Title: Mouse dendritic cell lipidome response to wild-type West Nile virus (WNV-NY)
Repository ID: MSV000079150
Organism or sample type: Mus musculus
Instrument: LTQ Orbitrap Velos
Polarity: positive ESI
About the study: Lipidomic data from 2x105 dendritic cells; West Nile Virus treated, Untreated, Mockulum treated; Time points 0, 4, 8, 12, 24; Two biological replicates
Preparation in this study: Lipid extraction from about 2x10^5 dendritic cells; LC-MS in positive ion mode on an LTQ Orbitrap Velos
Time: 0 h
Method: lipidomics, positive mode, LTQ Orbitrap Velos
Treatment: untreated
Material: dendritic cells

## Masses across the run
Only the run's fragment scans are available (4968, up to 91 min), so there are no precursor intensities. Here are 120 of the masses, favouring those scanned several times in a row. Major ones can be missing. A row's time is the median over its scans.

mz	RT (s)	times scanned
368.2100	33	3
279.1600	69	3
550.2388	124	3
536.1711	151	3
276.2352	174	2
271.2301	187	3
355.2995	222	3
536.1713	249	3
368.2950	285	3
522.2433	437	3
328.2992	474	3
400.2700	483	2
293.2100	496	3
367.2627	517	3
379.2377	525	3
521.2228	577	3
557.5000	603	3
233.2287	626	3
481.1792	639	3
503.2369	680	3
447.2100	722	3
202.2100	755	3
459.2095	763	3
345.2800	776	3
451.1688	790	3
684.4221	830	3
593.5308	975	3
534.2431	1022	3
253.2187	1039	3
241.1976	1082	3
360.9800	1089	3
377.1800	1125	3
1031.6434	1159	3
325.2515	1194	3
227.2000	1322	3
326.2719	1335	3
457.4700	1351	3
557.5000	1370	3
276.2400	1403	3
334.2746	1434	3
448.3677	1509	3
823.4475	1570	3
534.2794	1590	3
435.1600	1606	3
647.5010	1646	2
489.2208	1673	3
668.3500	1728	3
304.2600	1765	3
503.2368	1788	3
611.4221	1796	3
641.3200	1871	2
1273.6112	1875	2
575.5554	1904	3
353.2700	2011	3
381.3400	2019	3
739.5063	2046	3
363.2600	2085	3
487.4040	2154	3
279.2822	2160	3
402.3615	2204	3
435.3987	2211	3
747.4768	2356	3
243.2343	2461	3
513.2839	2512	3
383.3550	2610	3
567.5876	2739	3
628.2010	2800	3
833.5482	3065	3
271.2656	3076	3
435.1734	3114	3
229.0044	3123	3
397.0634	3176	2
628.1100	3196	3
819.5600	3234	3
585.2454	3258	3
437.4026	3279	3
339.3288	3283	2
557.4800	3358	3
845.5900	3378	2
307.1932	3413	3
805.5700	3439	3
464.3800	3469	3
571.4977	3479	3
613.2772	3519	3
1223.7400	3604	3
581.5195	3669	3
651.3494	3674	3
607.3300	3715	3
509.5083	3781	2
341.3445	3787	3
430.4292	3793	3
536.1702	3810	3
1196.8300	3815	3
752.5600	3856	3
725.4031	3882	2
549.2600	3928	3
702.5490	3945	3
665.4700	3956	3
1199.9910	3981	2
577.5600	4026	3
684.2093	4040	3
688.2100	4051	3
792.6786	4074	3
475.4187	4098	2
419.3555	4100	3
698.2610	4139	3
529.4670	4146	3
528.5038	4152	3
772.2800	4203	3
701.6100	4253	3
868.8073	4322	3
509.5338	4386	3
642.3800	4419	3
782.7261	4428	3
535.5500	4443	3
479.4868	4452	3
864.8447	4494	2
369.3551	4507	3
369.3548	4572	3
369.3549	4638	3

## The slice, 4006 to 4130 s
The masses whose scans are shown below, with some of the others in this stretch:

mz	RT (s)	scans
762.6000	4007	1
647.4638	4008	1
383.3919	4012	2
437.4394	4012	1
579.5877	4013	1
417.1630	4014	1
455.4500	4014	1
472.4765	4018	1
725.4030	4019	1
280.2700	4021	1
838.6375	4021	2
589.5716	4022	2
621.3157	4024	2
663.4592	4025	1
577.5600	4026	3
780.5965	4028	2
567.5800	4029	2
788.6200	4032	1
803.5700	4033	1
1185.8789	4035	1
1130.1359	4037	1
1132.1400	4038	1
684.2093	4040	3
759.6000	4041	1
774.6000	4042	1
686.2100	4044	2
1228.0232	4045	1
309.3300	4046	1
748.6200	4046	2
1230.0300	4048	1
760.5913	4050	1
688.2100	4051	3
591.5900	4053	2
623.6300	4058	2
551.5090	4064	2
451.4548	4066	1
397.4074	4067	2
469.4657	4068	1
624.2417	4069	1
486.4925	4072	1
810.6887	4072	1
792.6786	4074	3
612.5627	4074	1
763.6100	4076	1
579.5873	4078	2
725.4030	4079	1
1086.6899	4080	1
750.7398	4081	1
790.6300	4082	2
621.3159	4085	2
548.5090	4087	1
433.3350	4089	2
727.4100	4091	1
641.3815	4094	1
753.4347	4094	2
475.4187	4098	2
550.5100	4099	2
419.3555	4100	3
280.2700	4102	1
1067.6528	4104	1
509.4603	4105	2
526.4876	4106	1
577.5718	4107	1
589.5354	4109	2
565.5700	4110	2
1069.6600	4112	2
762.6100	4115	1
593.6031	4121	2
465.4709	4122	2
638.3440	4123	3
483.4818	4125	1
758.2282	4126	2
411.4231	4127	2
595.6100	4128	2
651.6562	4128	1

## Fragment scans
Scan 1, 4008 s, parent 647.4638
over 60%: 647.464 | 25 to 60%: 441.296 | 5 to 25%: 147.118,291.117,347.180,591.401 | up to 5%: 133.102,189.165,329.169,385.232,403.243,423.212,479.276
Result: [M+H]+ of C42H63O3P; a weak lead is Irgafos 168, CC(C)(C)c1ccc(OP(Oc2ccc(C(C)(C)C)cc2C(C)(C)C)Oc2ccc(C(C)(C)C)cc2C(C)(C)C)c(C(C)(C)C)c1 or something close to it. Confidence 0.61. Class: Benzene and substituted derivatives.
Chance of each structure for C42H63O3P [M+H]+: Irgafos 168, CC(C)(C)c1ccc(OP(Oc2ccc(C(C)(C)C)cc2C(C)(C)C)Oc2ccc(C(C)(C)C)cc2C(C)(C)C)c(C(C)(C)C)c1 (0.31) | tris(3,5-ditert-butylphenyl) phosphite, CC(C)(C)c1cc(OP(Oc2cc(C(C)(C)C)cc(C(C)(C)C)c2)Oc2cc(C(C)(C)C)cc(C(C)(C)C)c2)cc(C(C)(C)C)c1 (0.04) | something else (0.65)
Assigned peaks: 147.118 C11H15+ | 189.165 C14H21+ | 291.117 C16H20O3P+ | 347.180 C20H28O3P+ | 403.243 C24H36O3P+ | 423.212 C26H32O3P+ | 479.276 C30H40O3P+ | 591.401 C38H56O3P+ | 647.464 C42H64O3P+ precursor

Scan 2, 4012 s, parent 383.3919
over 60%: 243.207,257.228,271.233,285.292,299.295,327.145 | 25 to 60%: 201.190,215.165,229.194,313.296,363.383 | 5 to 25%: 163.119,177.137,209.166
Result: Tentative composition C25H51O2+. A better scan would help confirm this. Much of the strong signal is not assigned to this ion.

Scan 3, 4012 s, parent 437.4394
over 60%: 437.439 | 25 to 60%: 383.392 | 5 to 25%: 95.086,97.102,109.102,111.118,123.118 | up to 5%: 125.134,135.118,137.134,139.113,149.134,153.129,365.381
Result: Formula candidates: C29H57O2+ 0.85. Assuming C29H57O2+: peaks explained: 383.392 C25H51O2+, 365.381 C25H49O+, 153.129 C10H17O+, 149.134 C11H17+, 139.113 C9H15O+, 137.134 C10H17+, 135.118 C10H15+, 125.134 C9H17+, 123.118 C9H15+, 111.118 C8H15+, 109.102 C8H13+, 97.102 C7H13+, 95.086 C7H11+.

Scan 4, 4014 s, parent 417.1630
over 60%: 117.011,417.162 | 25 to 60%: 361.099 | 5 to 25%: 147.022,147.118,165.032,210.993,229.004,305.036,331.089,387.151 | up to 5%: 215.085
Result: [M+H]+ of C19H30O6P2; a weak lead is CC(C)(C)c1ccc(OP2OCC3(COP(O)OC3)CO2)c(C(C)(C)C)c1 or something close to it. Confidence 0.52.
Chance of each structure for C19H30O6P2 [M+H]+: CC(C)(C)c1ccc(OP2OCC3(COP(O)OC3)CO2)c(C(C)(C)C)c1 (0.35) | CC(C)(C)c1cccc(C(C)(C)C)c1OP1OCC2(COP(O)OC2)CO1 (in silico) (0.03) | something else (0.62)
Assigned peaks: 147.022 C5H8O3P+ | 147.118 C11H15+ | 210.993 C5H9O5P2+ | 229.004 C5H11O6P2+ | 305.036 C11H15O6P2+ | 331.089 C14H21O5P2+ | 361.099 C15H23O6P2+ | 387.151 C18H29O5P2+ | 417.162 C19H31O6P2+ precursor

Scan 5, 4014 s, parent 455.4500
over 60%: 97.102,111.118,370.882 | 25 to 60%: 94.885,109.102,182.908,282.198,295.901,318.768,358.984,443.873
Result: Tentative composition C29H59O3+.

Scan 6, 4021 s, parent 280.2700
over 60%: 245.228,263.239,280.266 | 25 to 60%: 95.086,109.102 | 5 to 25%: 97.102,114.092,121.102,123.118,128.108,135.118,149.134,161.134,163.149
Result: Not annotated.

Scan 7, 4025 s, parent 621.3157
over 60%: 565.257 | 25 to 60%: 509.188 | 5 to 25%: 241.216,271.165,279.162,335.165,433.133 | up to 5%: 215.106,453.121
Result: Ion formula C33H51O7P2+; adduct and structure open. A better scan would help confirm this.

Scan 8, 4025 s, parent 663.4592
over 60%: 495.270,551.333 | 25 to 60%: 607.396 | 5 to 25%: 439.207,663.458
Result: Likely Tris(2,4-di-tert-butylphenyl)phosphate, CC(C)(C)c1ccc(OP(=O)(Oc2ccc(C(C)(C)C)cc2C(C)(C)C)Oc2ccc(C(C)(C)C)cc2C(C)(C)C)c(C(C)(C)C)c1 (C42H63O4P, [M+H]+). Confidence 0.80. Class: Organic phosphoric acids and derivatives.
Chance of each structure for C42H63O4P [M+H]+: Tris(2,4-di-tert-butylphenyl)phosphate, CC(C)(C)c1ccc(OP(=O)(Oc2ccc(C(C)(C)C)cc2C(C)(C)C)Oc2ccc(C(C)(C)C)cc2C(C)(C)C)c(C(C)(C)C)c1 (0.80) | tris(3,5-ditert-butylphenyl) phosphate, CC(C)(C)c1cc(OP(=O)(Oc2cc(C(C)(C)C)cc(C(C)(C)C)c2)Oc2cc(C(C)(C)C)cc(C(C)(C)C)c2)cc(C(C)(C)C)c1 (0.04) | something else (0.16)
Assigned peaks: 439.207 C26H32O4P+ | 495.270 C30H40O4P+ | 551.333 C34H48O4P+ | 607.396 C38H56O4P+ | 663.458 C42H64O4P+ precursor

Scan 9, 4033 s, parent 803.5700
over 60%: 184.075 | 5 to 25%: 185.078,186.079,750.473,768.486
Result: Tentative composition C43H81NO10P+. The selected precursor is its M+1 isotope peak. Confidence 0.56.

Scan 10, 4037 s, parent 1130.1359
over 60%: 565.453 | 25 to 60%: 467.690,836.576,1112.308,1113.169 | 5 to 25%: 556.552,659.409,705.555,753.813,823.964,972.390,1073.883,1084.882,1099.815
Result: Tentative composition C72H145N4O4+. This ion alone may not settle the call. Much of the strong signal is not assigned to this ion.

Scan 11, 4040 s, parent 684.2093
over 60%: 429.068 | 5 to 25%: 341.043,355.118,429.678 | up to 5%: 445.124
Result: Reads as siloxane background ion. A better scan would help confirm this. Confidence 0.93.

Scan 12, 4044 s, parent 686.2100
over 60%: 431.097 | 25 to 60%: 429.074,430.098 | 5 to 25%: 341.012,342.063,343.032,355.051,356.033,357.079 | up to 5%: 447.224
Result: Reads as siloxane background ion. A better scan would help confirm this. Confidence 0.93.

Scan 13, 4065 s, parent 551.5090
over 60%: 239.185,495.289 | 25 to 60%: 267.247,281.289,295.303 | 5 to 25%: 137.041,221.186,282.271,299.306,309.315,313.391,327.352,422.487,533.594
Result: Ion formula C35H67O4+; adduct and structure open. A better scan would help confirm this. Much of the strong signal is not assigned to this ion.

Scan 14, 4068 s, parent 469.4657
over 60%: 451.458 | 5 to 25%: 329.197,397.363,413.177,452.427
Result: Tentative composition C30H61O3+. This ion alone may not settle the call.

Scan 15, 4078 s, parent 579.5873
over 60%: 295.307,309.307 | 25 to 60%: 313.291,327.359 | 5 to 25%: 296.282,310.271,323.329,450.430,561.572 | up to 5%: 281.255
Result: Tentative composition C37H75N2O2+. Much of the strong signal is not assigned to this ion.

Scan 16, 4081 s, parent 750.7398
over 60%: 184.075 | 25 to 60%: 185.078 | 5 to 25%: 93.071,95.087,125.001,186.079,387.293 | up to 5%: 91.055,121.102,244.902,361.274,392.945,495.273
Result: Low-mass fragments fit 95.087 C7H11+, 93.071 C7H9+.

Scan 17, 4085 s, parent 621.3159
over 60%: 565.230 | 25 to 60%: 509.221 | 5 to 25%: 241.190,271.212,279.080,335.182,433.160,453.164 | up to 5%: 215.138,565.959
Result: Ion formula C33H51O7P2+; adduct and structure open. A better scan would help confirm this. Much of the strong signal is not assigned to this ion.

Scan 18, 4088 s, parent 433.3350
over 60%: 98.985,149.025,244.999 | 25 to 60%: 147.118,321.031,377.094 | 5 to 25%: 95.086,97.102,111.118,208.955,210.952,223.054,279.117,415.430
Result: Low-mass fragments fit 147.118 C11H15+, 111.118 C8H15+, 97.102 C7H13+, 95.086 C7H11+.

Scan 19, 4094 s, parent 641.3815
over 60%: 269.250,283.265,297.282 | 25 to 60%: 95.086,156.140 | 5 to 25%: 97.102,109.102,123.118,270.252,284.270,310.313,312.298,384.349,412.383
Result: Low-mass fragments fit 156.140 C9H18NO+, 123.118 C9H15+, 109.102 C8H13+, 97.102 C7H13+, 95.086 C7H11+.

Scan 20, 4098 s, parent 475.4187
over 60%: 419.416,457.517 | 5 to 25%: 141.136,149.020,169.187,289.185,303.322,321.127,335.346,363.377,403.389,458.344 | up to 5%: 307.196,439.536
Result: Tentative composition C31H55O3+. A better scan would help confirm this. Much of the strong signal is not assigned to this ion.

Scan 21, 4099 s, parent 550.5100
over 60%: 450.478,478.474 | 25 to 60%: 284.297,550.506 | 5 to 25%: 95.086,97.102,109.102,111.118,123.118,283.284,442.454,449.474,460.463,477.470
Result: Low-mass fragments fit 123.118 C9H15+, 111.118 C8H15+, 109.102 C8H13+, 97.102 C7H13+, 95.086 C7H11+.

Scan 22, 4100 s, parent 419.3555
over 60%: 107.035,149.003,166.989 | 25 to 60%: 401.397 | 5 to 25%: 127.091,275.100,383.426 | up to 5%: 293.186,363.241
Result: Ion formula C27H47O3+; adduct and structure open. A better scan would help confirm this. Much of the strong signal is not assigned to this ion.

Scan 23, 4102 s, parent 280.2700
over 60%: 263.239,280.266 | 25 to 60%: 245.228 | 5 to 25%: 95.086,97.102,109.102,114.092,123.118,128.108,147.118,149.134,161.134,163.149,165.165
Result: No confident match or formula.

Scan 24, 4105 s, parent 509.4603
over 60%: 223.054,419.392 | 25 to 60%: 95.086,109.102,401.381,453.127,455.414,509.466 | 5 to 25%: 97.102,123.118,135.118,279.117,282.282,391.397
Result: Ion formula C32H61O4+; adduct and structure open. Confidence 0.92.
Assigned peaks: 95.086 C7H11+ | 97.102 C7H13+ | 109.102 C8H13+ | 123.118 C9H15+ | 135.118 C10H15+ | 391.397 C27H51O+ | 419.392 C28H51O2+ | 455.414 C28H55O4+ | 509.466 C32H61O4+ precursor

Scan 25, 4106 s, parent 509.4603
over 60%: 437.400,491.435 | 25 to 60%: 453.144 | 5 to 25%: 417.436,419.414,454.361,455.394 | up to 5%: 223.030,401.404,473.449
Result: Tentative composition C32H61O4+. A better scan would help confirm this. Much of the strong signal is not assigned to this ion.

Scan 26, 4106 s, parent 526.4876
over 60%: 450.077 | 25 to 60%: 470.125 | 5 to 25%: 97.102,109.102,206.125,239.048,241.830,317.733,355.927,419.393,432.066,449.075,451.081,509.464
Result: Tentative composition C32H64NO4+. This ion alone may not settle the call.

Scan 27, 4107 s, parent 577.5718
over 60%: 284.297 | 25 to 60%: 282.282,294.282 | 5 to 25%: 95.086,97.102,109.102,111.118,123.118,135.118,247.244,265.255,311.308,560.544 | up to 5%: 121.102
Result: C37H73N2O2+; most likely C37H72N2O2 as [M+H]+. No structure assigned. Confidence 0.86. Class: Fatty Acyls.
Chance of each structure for C37H72N2O2 [M+H]+: CCCCCCCCC=CCCCCCCCC(=O)NCNC(=O)CCCCCCCCCCCCCCCCC (in silico) (0.12) | something else (0.88)
Assigned peaks: 95.086 C7H11+ | 97.102 C7H13+ | 109.102 C8H13+ | 111.118 C8H15+ | 121.102 C9H13+ | 123.118 C9H15+ | 135.118 C10H15+ | 247.244 C18H31+ | 265.255 C18H33O+ | 282.282 C18H36NO+ | 284.297 C18H38NO+ | 294.282 C19H36NO+ | 311.308 C19H39N2O+ | 560.544 C37H70NO2+

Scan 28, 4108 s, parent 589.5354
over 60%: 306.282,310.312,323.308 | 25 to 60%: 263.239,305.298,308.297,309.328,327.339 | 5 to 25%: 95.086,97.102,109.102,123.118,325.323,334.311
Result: Formula candidates: C37H69N2O3+ 0.79. Top candidate: [M+H]+ of C37H68N2O3. Assuming C37H69N2O3+: assigned product ions: 327.339 C20H43N2O+, 325.323 C20H41N2O+, 323.308 C20H39N2O+, 310.312 C20H40NO+, 309.328 C20H41N2+, 308.297 C20H38NO+, 306.282 C20H36NO+, 305.298 C20H37N2+, 263.239 C18H31O+, 123.118 C9H15+, 109.102 C8H13+, 97.102 C7H13+, 95.086 C7H11+.

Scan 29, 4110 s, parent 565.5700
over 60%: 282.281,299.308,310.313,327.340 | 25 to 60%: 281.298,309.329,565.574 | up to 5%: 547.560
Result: Likely N-[2-(hexadecanoylamino)ethyl]octadecanamide, CCCCCCCCCCCCCCCCCC(=O)NCCNC(=O)CCCCCCCCCCCCCCC or a close isomer (C36H72N2O2, [M+H]+). Confidence 0.72. Class: Fatty Acyls.
Assigned peaks: 281.298 C18H37N2+ | 282.281 C18H36NO+ | 299.308 C18H39N2O+ | 309.329 C20H41N2+ | 310.313 C20H40NO+ | 327.340 C20H43N2O+ | 565.574 C36H73N2O2+ precursor

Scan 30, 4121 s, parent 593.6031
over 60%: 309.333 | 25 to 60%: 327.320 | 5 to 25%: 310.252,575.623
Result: Tentative composition C38H77N2O2+. Much of the strong signal is not assigned to this ion.

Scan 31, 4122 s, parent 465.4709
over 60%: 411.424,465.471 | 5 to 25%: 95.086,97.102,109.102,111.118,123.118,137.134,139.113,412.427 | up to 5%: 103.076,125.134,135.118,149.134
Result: Formula candidates: C31H61O2+ 0.85. Assuming C31H61O2+: assigned ions: 411.424 C27H55O2+, 149.134 C11H17+, 139.113 C9H15O+, 137.134 C10H17+, 135.118 C10H15+, 125.134 C9H17+, 123.118 C9H15+, 111.118 C8H15+, 109.102 C8H13+, 103.076 C5H11O2+, 97.102 C7H13+, 95.086 C7H11+.

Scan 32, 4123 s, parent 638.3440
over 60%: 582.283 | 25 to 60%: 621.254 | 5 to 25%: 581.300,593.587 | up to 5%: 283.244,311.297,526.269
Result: Tentative composition C33H54NO7P2+. This ion alone may not settle the call.

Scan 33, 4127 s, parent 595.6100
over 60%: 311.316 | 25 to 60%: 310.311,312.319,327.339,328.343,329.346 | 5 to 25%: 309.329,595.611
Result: Tentative composition C38H77N2O2+. The selected precursor is its M+2 isotope peak.

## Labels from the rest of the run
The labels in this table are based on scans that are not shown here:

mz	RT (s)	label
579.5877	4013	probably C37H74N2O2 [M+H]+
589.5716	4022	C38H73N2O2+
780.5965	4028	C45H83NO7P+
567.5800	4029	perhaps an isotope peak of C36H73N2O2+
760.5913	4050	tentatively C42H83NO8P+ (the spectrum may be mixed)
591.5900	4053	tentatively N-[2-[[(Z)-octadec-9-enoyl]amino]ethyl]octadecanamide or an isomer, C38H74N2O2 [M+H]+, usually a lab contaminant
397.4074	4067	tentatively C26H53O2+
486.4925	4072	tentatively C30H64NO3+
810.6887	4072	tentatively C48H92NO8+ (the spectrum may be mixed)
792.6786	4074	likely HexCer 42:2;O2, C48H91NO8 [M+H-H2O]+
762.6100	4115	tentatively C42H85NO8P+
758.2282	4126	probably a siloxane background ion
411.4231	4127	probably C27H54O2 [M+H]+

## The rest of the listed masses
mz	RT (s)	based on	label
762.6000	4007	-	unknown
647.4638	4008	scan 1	tentatively Irgafos 168 or an isomer, C42H63O3P [M+H]+, usually a lab contaminant
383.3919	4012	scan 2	tentatively C25H51O2+ (the spectrum may be mixed)
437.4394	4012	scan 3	unknown
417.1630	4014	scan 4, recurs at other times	tentatively CC(C)(C)c1ccc(OP2OCC3(COP(O)OC3)CO2)c(C(C)(C)C)c1 or an isomer, C19H30O6P2 [M+H]+, usually a lab contaminant (perhaps background, or a peak's tail)
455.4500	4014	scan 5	tentatively C29H59O3+
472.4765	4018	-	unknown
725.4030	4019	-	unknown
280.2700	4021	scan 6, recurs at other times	unknown (perhaps background, or a peak's tail)
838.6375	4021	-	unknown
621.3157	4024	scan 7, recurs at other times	probably C33H51O7P2+ (perhaps background, or a peak's tail)
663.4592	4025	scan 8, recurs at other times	likely Tris(2,4-di-tert-butylphenyl)phosphate, C42H63O4P [M+H]+, usually a lab contaminant (perhaps background, or a peak's tail)
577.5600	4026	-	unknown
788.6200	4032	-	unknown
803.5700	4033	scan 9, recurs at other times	perhaps an isotope peak of C43H81NO10P+ (perhaps background, or a peak's tail)
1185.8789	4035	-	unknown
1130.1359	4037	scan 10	tentatively C72H145N4O4+ (the spectrum may be mixed)
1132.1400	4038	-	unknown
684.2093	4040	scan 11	probably a siloxane background ion
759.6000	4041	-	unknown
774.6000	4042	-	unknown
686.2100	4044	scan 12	probably a siloxane background ion
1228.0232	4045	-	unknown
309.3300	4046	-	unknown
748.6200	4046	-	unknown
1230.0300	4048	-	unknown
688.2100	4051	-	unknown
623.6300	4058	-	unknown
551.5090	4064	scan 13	probably C35H67O4+ (the spectrum may be mixed)
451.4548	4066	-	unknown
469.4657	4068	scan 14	tentatively C30H61O3+
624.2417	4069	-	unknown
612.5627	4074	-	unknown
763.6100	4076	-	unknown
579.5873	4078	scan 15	tentatively C37H75N2O2+ (the spectrum may be mixed)
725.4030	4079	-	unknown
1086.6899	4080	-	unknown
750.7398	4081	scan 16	unknown
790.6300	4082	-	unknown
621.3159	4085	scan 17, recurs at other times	probably C33H51O7P2+ (the spectrum may be mixed) (perhaps background, or a peak's tail)
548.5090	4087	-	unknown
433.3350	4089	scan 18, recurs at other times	unknown (perhaps background, or a peak's tail)
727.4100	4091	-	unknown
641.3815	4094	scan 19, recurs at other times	unknown (perhaps background, or a peak's tail)
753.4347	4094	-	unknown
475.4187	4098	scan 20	tentatively C31H55O3+ (the spectrum may be mixed)
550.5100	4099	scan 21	unknown
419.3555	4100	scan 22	probably C27H47O3+ (the spectrum may be mixed)
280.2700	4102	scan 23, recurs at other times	unknown (perhaps background, or a peak's tail)
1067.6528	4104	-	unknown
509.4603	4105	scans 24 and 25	C32H61O4+
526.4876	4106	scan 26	tentatively C32H64NO4+
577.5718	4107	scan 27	probably C37H72N2O2 [M+H]+
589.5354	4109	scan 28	unknown
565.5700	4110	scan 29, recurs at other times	likely N-[2-(hexadecanoylamino)ethyl]octadecanamide or an isomer, C36H72N2O2 [M+H]+, usually a lab contaminant (perhaps background, or a peak's tail)
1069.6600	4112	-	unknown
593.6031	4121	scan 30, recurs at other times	tentatively C38H77N2O2+ (the spectrum may be mixed) (perhaps background, or a peak's tail)
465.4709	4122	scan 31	unknown
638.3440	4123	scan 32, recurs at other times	tentatively C33H54NO7P2+ (perhaps background, or a peak's tail)
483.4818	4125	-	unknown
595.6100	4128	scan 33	perhaps an isotope peak of C38H77N2O2+
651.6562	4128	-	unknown